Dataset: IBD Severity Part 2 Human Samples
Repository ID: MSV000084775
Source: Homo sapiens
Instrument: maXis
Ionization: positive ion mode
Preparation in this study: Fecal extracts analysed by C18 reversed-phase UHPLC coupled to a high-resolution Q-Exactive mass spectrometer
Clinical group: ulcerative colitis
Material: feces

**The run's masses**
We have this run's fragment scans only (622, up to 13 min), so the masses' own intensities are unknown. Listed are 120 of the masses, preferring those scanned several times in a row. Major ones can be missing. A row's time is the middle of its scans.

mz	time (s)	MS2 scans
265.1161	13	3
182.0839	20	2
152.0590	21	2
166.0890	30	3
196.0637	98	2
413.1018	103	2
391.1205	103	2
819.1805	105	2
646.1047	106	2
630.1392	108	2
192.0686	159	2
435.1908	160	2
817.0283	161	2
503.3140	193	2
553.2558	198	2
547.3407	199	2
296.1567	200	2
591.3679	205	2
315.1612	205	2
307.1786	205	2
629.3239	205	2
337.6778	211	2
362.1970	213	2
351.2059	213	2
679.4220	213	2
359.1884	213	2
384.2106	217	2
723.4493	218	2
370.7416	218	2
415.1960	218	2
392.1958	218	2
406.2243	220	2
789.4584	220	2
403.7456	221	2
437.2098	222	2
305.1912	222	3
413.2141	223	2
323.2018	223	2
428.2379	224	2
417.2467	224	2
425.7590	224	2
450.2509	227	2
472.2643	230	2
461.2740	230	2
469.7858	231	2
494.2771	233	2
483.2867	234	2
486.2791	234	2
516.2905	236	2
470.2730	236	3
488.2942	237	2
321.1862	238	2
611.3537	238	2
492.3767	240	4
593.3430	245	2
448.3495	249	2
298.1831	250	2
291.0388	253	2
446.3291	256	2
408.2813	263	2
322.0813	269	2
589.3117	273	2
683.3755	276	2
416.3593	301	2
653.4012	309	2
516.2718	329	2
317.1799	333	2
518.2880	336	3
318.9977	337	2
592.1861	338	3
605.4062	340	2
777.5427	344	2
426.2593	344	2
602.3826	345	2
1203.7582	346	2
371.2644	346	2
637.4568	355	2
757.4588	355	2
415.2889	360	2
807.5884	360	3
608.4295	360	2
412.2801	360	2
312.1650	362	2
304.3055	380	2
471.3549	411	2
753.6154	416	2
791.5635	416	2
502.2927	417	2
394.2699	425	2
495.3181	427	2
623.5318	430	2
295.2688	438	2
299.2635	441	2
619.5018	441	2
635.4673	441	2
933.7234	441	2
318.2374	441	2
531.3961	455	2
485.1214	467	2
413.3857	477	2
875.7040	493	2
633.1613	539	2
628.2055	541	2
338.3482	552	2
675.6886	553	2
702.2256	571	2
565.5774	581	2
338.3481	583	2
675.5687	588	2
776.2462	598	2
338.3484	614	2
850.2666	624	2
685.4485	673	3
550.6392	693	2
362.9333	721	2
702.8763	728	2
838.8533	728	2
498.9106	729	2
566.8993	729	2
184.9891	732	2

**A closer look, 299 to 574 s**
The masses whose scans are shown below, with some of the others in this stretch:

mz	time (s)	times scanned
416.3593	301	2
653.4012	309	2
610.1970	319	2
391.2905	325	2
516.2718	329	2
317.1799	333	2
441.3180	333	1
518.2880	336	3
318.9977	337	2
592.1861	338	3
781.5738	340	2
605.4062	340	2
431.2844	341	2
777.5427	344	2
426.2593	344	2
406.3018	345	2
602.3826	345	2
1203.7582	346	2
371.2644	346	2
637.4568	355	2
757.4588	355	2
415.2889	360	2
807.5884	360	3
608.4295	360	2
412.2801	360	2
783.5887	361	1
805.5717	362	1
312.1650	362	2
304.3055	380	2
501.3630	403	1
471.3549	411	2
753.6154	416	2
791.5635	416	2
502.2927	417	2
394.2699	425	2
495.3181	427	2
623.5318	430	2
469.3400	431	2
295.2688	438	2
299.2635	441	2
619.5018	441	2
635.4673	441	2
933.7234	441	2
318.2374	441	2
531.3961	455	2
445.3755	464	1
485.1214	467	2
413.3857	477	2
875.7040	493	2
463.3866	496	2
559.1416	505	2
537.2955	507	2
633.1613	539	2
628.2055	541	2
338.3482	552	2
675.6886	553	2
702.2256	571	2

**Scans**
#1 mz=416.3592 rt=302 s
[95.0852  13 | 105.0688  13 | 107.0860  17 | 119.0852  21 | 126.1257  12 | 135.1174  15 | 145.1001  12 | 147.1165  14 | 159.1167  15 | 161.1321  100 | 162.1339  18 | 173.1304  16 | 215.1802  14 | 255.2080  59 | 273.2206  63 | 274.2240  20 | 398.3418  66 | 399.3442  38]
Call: Likely Tomatidine, CC1CCC2(NC1)OC1CC3C4CCC5CC(O)CCC5(C)C4CCC3(C)C1C2C (C27H45NO2, [M+H]+). Class: Steroids and steroid derivatives.
Peak formulas, by exact mass: m/z 95.0852 C7H11+; m/z 105.0688 C8H9+; m/z 107.0860 C8H11+; m/z 119.0852 C9H11+; m/z 126.1257 C8H16N+; m/z 135.1174 C10H15+; m/z 145.1001 C11H13+; m/z 147.1165 C11H15+; m/z 159.1167 C12H15+; m/z 161.1321 C12H17+; m/z 173.1304 C13H17+; m/z 215.1802 C16H23+; m/z 255.2080 C19H27+; m/z 273.2206 C19H29O+; m/z 398.3418 C27H44NO+ (loss of H2O)
Ranked candidates for C27H45NO2 [M+H]+: Tomatidine, CC1CCC2(NC1)OC1CC3C4CCC5CC(O)CCC5(C)C4CCC3(C)C1C2C (86%); other (14%)

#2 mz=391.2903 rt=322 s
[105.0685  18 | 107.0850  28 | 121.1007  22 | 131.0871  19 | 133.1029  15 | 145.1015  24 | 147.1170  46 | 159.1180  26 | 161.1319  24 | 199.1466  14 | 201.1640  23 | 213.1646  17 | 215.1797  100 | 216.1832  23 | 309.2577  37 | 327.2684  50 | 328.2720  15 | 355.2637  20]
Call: Likely formula C24H38O4 ([M+H]+, ion C24H39O4+). Class: Steroids and steroid derivatives.
Peak formulas, by exact mass: m/z 105.0685 C8H9+; m/z 107.0850 C8H11+; m/z 121.1007 C9H13+; m/z 145.1015 C11H13+; m/z 147.1170 C11H15+; m/z 161.1319 C12H17+; m/z 199.1466 C15H19+; m/z 201.1640 C15H21+; m/z 213.1646 C16H21+; m/z 215.1797 C16H23+; m/z 309.2577 C23H33+; m/z 327.2684 C23H35O+ (loss of CH2O2 + H2O); m/z 355.2637 C24H35O2+ (loss of 2 H2O)

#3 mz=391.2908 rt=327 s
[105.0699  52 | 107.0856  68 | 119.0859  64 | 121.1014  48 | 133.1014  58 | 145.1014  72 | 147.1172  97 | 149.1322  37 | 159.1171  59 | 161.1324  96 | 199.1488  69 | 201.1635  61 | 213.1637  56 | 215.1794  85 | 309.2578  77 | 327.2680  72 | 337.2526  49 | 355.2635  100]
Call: Likely formula C24H38O4 ([M+H]+, ion C24H39O4+). Class: Steroids and steroid derivatives.
Peak formulas, by exact mass: m/z 105.0699 C8H9+; m/z 107.0856 C8H11+; m/z 119.0859 C9H11+; m/z 121.1014 C9H13+; m/z 133.1014 C10H13+; m/z 145.1014 C11H13+; m/z 147.1172 C11H15+; m/z 149.1322 C11H17+; m/z 159.1171 C12H15+; m/z 161.1324 C12H17+; m/z 199.1488 C15H19+; m/z 201.1635 C15H21+; m/z 213.1637 C16H21+; m/z 215.1794 C16H23+; m/z 309.2578 C23H33+; m/z 327.2680 C23H35O+ (loss of CH2O2 + H2O); m/z 337.2526 C24H33O+ (loss of 3 H2O); m/z 355.2635 C24H35O2+ (loss of 2 H2O)

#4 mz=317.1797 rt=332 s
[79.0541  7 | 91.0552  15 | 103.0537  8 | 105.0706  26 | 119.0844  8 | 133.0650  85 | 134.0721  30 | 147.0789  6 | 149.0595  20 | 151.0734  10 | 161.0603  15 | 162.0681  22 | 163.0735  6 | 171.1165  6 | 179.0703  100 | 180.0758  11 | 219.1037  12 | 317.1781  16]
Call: Likely formula C19H24O4 ([M+H]+, ion C19H25O4+).
Peak formulas, by exact mass: m/z 79.0541 C6H7+; m/z 91.0552 C7H7+; m/z 103.0537 C8H7+; m/z 105.0706 C8H9+; m/z 119.0844 C9H11+; m/z 133.0650 C9H9O+; m/z 147.0789 C10H11O+; m/z 149.0595 C9H9O2+; m/z 151.0734 C9H11O2+; m/z 161.0603 C10H9O2+; m/z 171.1165 C13H15+; m/z 179.0703 C10H11O3+

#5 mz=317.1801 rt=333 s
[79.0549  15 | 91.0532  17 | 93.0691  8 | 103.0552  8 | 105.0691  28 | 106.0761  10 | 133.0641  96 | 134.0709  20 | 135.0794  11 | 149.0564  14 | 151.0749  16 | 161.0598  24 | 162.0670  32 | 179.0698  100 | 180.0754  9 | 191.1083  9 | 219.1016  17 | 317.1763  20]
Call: Likely formula C19H24O4 ([M+H]+, ion C19H25O4+).
Peak formulas, by exact mass: m/z 79.0549 C6H7+; m/z 91.0532 C7H7+; m/z 93.0691 C7H9+; m/z 103.0552 C8H7+; m/z 105.0691 C8H9+; m/z 133.0641 C9H9O+; m/z 135.0794 C9H11O+; m/z 151.0749 C9H11O2+; m/z 161.0598 C10H9O2+; m/z 179.0698 C10H11O3+; m/z 219.1016 C13H15O3+ (loss of C6H10O); m/z 317.1763 precursor

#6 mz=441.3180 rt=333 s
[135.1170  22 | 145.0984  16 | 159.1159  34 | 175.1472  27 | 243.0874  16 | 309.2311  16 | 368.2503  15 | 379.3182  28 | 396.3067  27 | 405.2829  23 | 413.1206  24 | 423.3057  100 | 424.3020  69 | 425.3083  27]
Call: Likely Leupeptin Pr-LL, CCC(=O)NC(CC(C)C)C(=O)NC(CC(C)C)C(=O)NC(C=O)CCCNC(=N)N or a close isomer (C21H40N6O4, [M+H]+).
Peak formulas, by exact mass: m/z 135.1170 C10H15+; m/z 159.1159 C12H15+; m/z 175.1472 C13H19+; m/z 368.2503 C19H34N3O4+ (loss of C2H7N3); m/z 379.3182 C20H39N6O+ (loss of CH2O3); m/z 423.3057 C21H39N6O3+ (loss of H2O)

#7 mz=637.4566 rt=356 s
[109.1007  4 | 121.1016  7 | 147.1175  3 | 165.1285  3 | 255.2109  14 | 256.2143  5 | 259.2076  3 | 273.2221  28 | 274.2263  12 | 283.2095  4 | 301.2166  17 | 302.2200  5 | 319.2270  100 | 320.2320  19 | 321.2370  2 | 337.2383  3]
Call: Ion formula probably C40H61O6+. This scan alone may not settle the call.
Peak formulas, by exact mass: m/z 121.1016 C9H13+; m/z 255.2109 C19H27+; m/z 273.2221 C19H29O+; m/z 301.2166 C20H29O2+; m/z 319.2270 C20H31O3+
Ranked candidates for C20H30O3 [2M+H]+: Steviol, C=C1CC23CCC4C(C)(C(=O)O)CCCC4(C)C2CCC1(O)C3 (17%); C=CC1(C)CCC2C(C1)C(=O)CC1C(C)(C(=O)O)CCCC21C (7%); other (76%)

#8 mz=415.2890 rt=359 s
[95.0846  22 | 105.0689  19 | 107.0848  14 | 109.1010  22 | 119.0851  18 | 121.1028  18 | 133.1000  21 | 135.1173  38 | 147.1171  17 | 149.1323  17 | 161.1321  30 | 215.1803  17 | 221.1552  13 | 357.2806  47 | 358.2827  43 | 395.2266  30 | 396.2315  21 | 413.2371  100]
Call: Ion formula probably C26H39O4+. Possibly formed in the source.
Peak formulas, by exact mass: m/z 95.0846 C7H11+; m/z 105.0689 C8H9+; m/z 107.0848 C8H11+; m/z 109.1010 C8H13+; m/z 119.0851 C9H11+; m/z 133.1000 C10H13+; m/z 135.1173 C10H15+; m/z 147.1171 C11H15+; m/z 149.1323 C11H17+; m/z 161.1321 C12H17+; m/z 215.1803 C16H23+; m/z 357.2806 C24H37O2+ (loss of C2H2O2)

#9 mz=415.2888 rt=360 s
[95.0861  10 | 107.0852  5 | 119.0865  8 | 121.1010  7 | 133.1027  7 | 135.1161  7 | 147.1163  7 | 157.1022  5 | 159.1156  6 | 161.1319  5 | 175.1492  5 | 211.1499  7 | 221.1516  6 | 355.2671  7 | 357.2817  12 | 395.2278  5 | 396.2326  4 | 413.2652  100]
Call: Ion formula probably C26H39O4+. Possibly formed in the source.

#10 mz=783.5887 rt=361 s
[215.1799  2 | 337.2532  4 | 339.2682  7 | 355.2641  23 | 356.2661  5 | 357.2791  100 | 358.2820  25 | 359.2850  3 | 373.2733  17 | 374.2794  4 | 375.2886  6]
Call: [M+H]+ of C48H78O8; a weak lead is CC(CCC(=O)O)C1CCC2C3C(O)CC4CC(OC(=O)CCC(C)C5CCC6C7C(O)CC8CC(O)CCC8(C)C7CC(O)C56C)CCC4(C)C3CCC12C or something close to it.
Peak formulas, by exact mass: m/z 339.2682 C24H35O+; m/z 355.2641 C24H35O2+; m/z 357.2791 C24H37O2+; m/z 373.2733 C24H37O3+; m/z 375.2886 C24H39O3+
Ranked candidates for C48H78O8 [M+H]+: CC(CCC(=O)O)C1CCC2C3C(O)CC4CC(OC(=O)CCC(C)C5CCC6C7C(O)CC8CC(O)CCC8(C)C7CC(O)C56C)CCC4(C)C3CCC12C (38%); CC(CCC(=O)OC1CCC2(C)C(C1)CC(O)C1C2CC(O)C2(C)C(C(C)CCC(=O)O)CCC12)C1CCC2C3CCC4CC(O)CCC4(C)C3CC(O)C12C (10%); CC(CCC(=O)OC1CCC2(C)C(C1)CC(O)C1C2CC(O)C2(C)C(C(C)CCC(=O)O)CCC12)C1CCC2C3C(O)CC4CC(O)CCC4(C)C3CCC12C (7%); other (45%)

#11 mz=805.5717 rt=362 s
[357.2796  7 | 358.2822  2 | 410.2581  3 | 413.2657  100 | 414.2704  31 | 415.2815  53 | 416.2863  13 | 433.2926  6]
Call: Elutes with scan 10, and the two masses fit one molecule, C48H78O8, as [M+H]+ there and [M+Na]+ here. That would make the ion C48H78NaO8+.
Peak formulas, by exact mass: m/z 357.2796 C24H37O2+

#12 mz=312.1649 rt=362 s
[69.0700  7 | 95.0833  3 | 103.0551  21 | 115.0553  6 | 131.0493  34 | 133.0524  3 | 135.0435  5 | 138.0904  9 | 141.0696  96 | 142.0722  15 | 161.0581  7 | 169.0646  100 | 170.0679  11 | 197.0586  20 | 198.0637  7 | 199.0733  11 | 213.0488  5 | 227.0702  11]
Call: Ion formula probably C16H26NO3S+.
Peak formulas, by exact mass: m/z 69.0700 C5H9+; m/z 103.0551 C8H7+; m/z 131.0493 C9H7O+; m/z 135.0435 C8H7O2+; m/z 138.0904 C8H12NO+; m/z 141.0696 C11H9+; m/z 161.0581 C10H9O2+; m/z 169.0646 C12H9O+; m/z 227.0702 C11H15O3S+ (loss of C5H11N)

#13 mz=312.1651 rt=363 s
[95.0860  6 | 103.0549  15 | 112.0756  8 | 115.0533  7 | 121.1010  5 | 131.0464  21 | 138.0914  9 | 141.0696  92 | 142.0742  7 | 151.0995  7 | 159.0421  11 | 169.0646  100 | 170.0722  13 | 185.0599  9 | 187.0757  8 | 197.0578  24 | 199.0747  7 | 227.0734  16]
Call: Ion formula probably C16H26NO3S+.
Peak formulas, by exact mass: m/z 95.0860 C7H11+; m/z 103.0549 C8H7+; m/z 112.0756 C6H10NO+; m/z 115.0533 C9H7+; m/z 121.1010 C9H13+; m/z 138.0914 C8H12NO+; m/z 141.0696 C11H9+; m/z 159.0421 C10H7O2+; m/z 169.0646 C12H9O+; m/z 185.0599 C9H13O2S+; m/z 187.0757 C9H15O2S+; m/z 227.0734 C11H15O3S+ (loss of C5H11N)

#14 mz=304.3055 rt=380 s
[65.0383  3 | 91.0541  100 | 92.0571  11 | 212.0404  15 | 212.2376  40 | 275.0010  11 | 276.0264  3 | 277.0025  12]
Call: Ion formula probably C21H38N+.
Peak formulas, by exact mass: m/z 91.0541 C7H7+; m/z 212.2376 C14H30N+ (loss of C7H8)

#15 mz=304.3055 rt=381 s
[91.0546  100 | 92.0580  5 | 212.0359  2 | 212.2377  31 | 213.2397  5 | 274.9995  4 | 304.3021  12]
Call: Ion formula probably C21H38N+.
Peak formulas, by exact mass: m/z 91.0546 C7H7+; m/z 212.2377 C14H30N+ (loss of C7H8)

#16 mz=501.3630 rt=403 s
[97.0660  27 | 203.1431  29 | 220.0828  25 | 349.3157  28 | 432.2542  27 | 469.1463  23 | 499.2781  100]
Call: Ion formula probably C29H50NaO5+. This ion alone may not settle the call.

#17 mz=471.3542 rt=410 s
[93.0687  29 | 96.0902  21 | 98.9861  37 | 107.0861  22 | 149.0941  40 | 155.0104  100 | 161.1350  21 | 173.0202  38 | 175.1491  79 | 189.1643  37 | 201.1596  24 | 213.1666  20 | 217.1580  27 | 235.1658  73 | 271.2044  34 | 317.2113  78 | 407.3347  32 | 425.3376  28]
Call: Likely enoxolone, CC1(C(=O)O)CCC2(C)CCC3(C)C(=CC(=O)C4C5(C)CCC(O)C(C)(C)C5CCC43C)C2C1 (C30H46O4, [M+H]+). This scan alone may not settle the call.
Peak formulas, by exact mass: m/z 93.0687 C7H9+; m/z 107.0861 C8H11+; m/z 149.0941 C10H13O+; m/z 175.1491 C13H19+; m/z 189.1643 C14H21+; m/z 217.1580 C15H21O+; m/z 235.1658 C15H23O2+; m/z 271.2044 C19H27O+; m/z 317.2113 C20H29O3+; m/z 425.3376 C29H45O2+ (loss of CH2O2)
Ranked candidates for C30H46O4 [M+H]+: enoxolone, CC1(C(=O)O)CCC2(C)CCC3(C)C(=CC(=O)C4C5(C)CCC(O)C(C)(C)C5CCC43C)C2C1 (75%); other (25%)

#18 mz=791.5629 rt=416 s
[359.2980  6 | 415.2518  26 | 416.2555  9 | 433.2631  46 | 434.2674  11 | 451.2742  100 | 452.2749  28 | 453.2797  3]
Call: Composition C48H80KO6+; not identified further. This ion alone may not settle the call.

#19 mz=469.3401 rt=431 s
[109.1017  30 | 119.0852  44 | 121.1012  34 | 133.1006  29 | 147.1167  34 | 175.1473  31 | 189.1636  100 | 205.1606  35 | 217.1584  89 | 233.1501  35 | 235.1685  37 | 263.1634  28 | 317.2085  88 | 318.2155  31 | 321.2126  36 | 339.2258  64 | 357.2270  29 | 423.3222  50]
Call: Likely 3-oxoglycyrrhetinic acid, CC1(C(=O)O)CCC2(C)CCC3(C)C(=CC(=O)C4C5(C)CCC(=O)C(C)(C)C5CCC43C)C2C1 or a close isomer (C30H44O4, [M+H]+).
Peak formulas, by exact mass: m/z 109.1017 C8H13+; m/z 119.0852 C9H11+; m/z 121.1012 C9H13+; m/z 133.1006 C10H13+; m/z 147.1167 C11H15+; m/z 175.1473 C13H19+; m/z 189.1636 C14H21+; m/z 217.1584 C15H21O+; m/z 233.1501 C15H21O2+; m/z 235.1685 C15H23O2+; m/z 263.1634 C16H23O3+; m/z 317.2085 C20H29O3+; m/z 423.3222 C29H43O2+ (loss of CH2O2)
Ranked candidates for C30H44O4 [M+H]+: 3-oxoglycyrrhetinic acid, CC1(C(=O)O)CCC2(C)CCC3(C)C(=CC(=O)C4C5(C)CCC(=O)C(C)(C)C5CCC43C)C2C1 (49%); CC1(C(=O)O)CCC2(C)CCC3(C)C(=CC(=O)C4C3(C)CCC35CC3(C)C(O)CCC45C)C2C1 (9%); CC1(C(=O)O)CCC2(C)CCC3(C)C(=CC(=O)C4C5(C)CC6OC6C(C)(C)C5CCC43C)C2C1 (6%); CC1CCC2(C(=O)O)CCC3(C)C(C(=O)C=C4C5(C)CCC(=O)C(C)(C)C5CCC43C)C2C1C (6%); CC1(C(=O)O)CCC2(C)CCC3(C)C(=CC(=O)C4C5(C)C(O)C=CC(C)(C)C5CCC43C)C2C1 (5%); other (25%)

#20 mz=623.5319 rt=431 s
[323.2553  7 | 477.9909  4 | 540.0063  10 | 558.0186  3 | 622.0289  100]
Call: Ion formula probably C36H72NaO6+. This scan alone may not settle the call. Some main peaks are unassigned, so the spectrum may be mixed.

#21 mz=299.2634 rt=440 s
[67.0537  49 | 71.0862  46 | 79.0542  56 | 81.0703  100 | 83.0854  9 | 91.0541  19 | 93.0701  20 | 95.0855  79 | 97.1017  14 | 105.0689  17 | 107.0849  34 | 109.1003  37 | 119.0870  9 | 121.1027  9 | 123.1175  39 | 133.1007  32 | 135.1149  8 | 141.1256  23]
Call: Tentatively the lipid FA 18:1;O (C18H34O3, [M+H]+).
Peak formulas, by exact mass: m/z 67.0537 C5H7+; m/z 71.0862 C5H11+; m/z 79.0542 C6H7+; m/z 81.0703 C6H9+; m/z 83.0854 C6H11+; m/z 91.0541 C7H7+; m/z 93.0701 C7H9+; m/z 95.0855 C7H11+; m/z 97.1017 C7H13+; m/z 105.0689 C8H9+; m/z 107.0849 C8H11+; m/z 109.1003 C8H13+; m/z 123.1175 C9H15+; m/z 133.1007 C10H13+; m/z 135.1149 C10H15+; m/z 141.1256 C9H17O+

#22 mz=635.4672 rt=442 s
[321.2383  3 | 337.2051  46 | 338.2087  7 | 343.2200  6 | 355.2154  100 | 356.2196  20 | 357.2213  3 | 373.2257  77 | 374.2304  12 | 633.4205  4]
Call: Ion formula probably C36H68KO6+. This ion alone may not settle the call. Some main peaks are unassigned, so the spectrum may be mixed.

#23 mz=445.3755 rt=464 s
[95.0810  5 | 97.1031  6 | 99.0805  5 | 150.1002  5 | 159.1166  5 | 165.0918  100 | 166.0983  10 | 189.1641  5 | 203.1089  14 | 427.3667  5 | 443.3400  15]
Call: Likely formula C29H48O3 ([M+H]+, ion C29H49O3+). Class: Prenol lipids.
Peak formulas, by exact mass: m/z 99.0805 C6H11O+; m/z 159.1166 C12H15+; m/z 165.0918 C10H13O2+; m/z 189.1641 C14H21+
Ranked candidates for C29H48O3 [M+H]+: Cc1c(C)c2c(c(C)c1O)CCC(C)(CCCC(C)CCCC(C)CCCC(C)C=O)O2 (in silico) (8%); Cc1c(C)c2c(c(C)c1O)CC(=O)C(C)(CCCC(C)CCCC(C)CCCC(C)C)O2 (4%); Cc1c(C)c2c(c(C)c1O)CCC(C)(CCCC(C)CCCC(C)CCCC1(C)CO1)O2 (in silico) (4%); other (84%)

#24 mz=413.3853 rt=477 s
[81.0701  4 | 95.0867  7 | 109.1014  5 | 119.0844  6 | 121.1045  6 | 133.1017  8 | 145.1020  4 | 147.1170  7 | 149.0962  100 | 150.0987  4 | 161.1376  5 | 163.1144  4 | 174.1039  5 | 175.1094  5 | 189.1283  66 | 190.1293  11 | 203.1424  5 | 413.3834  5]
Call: Likely alpha-Tocopherol, Cc1c(C)c2c(c(C)c1O)CCC(C)(CCCC(C)CCCC(C)CCCC(C)C)O2 or a close isomer (C29H50O2, [M+H-H2O]+).
Peak formulas, by exact mass: m/z 81.0701 C6H9+; m/z 95.0867 C7H11+; m/z 109.1014 C8H13+; m/z 119.0844 C9H11+; m/z 133.1017 C10H13+; m/z 145.1020 C11H13+; m/z 147.1170 C11H15+; m/z 149.0962 C10H13O+; m/z 175.1094 C12H15O+; m/z 189.1283 C13H17O+; m/z 203.1424 C14H19O+

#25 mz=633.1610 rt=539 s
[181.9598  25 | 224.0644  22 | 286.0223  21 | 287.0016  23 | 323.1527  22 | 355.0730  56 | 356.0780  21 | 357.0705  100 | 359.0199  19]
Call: Likely siloxane background ion. This scan alone may not settle the call.

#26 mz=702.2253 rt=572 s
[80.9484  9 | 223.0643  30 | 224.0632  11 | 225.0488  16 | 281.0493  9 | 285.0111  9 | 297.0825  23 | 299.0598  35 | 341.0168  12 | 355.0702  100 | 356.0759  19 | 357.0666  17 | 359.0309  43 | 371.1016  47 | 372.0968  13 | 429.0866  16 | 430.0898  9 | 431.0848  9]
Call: Likely siloxane background ion.

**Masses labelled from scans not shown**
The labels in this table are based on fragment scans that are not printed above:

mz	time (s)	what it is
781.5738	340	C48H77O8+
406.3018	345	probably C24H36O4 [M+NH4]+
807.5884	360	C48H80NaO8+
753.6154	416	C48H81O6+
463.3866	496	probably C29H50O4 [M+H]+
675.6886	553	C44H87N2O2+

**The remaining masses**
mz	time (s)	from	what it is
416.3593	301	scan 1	likely Tomatidine, C27H45NO2 [M+H]+
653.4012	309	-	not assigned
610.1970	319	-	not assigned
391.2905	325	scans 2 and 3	probably C24H38O4 [M+H]+
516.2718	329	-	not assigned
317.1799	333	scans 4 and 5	probably C19H24O4 [M+H]+
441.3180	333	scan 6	likely Leupeptin Pr-LL or an isomer, C21H40N6O4 [M+H]+, usually a lab contaminant
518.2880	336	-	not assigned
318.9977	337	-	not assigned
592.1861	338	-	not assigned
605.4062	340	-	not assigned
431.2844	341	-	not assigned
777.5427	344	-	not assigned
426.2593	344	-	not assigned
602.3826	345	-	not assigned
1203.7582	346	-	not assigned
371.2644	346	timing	probably [M+H-H2O]+ of the molecule that gives 406.3018 (C24H36O4)
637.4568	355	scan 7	tentatively C40H61O6+
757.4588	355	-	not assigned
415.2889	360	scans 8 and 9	tentatively C26H39O4+
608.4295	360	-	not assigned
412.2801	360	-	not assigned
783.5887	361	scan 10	tentatively CC(CCC(=O)O)C1CCC2C3C(O)CC4CC(OC(=O)CCC(C)C5CCC6C7C(O)CC8CC(O)CCC8(C)C7CC(O)C56C)CCC4(C)C3CCC12C or an isomer, C48H78O8 [M+H]+
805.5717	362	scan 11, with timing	probably [M+Na]+ of the molecule that gives 783.5887 (C48H78O8)
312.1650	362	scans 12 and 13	tentatively C16H26NO3S+
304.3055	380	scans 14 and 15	tentatively C21H38N+
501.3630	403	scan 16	tentatively C29H50NaO5+
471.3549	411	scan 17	likely enoxolone, C30H46O4 [M+H]+
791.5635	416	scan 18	probably C48H80KO6+
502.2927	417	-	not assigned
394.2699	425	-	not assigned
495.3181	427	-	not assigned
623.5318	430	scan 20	tentatively C36H72NaO6+ (the spectrum may be mixed)
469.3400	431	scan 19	likely 3-oxoglycyrrhetinic acid or an isomer, C30H44O4 [M+H]+
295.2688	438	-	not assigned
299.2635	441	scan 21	tentatively FA 18:1;O, C18H34O3 [M+H]+
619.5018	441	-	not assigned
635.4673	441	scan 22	tentatively C36H68KO6+ (the spectrum may be mixed)
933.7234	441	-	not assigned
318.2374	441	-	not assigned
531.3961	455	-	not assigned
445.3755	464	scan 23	probably C29H48O3 [M+H]+
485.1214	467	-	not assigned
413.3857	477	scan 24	likely alpha-Tocopherol or an isomer, C29H50O2 [M+H-H2O]+
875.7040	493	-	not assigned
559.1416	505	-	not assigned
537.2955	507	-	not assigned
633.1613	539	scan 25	probably a siloxane background ion
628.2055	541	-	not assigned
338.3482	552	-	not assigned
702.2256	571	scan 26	probably a siloxane background ion

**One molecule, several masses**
- At 345 s, 2 masses probably come from one molecule, C24H36O4: 406.3018 [M+NH4]+ and 371.2644 [M+H-H2O]+.
- At 361 s, 2 masses probably come from one molecule, tentatively CC(CCC(=O)O)C1CCC2C3C(O)CC4CC(OC(=O)CCC(C)C5CCC6C7C(O)CC8CC(O)CCC8(C)C7CC(O)C56C)CCC4(C)C3CCC12C or an isomer (C48H78O8): 783.5887 [M+H]+ and 805.5717 [M+Na]+.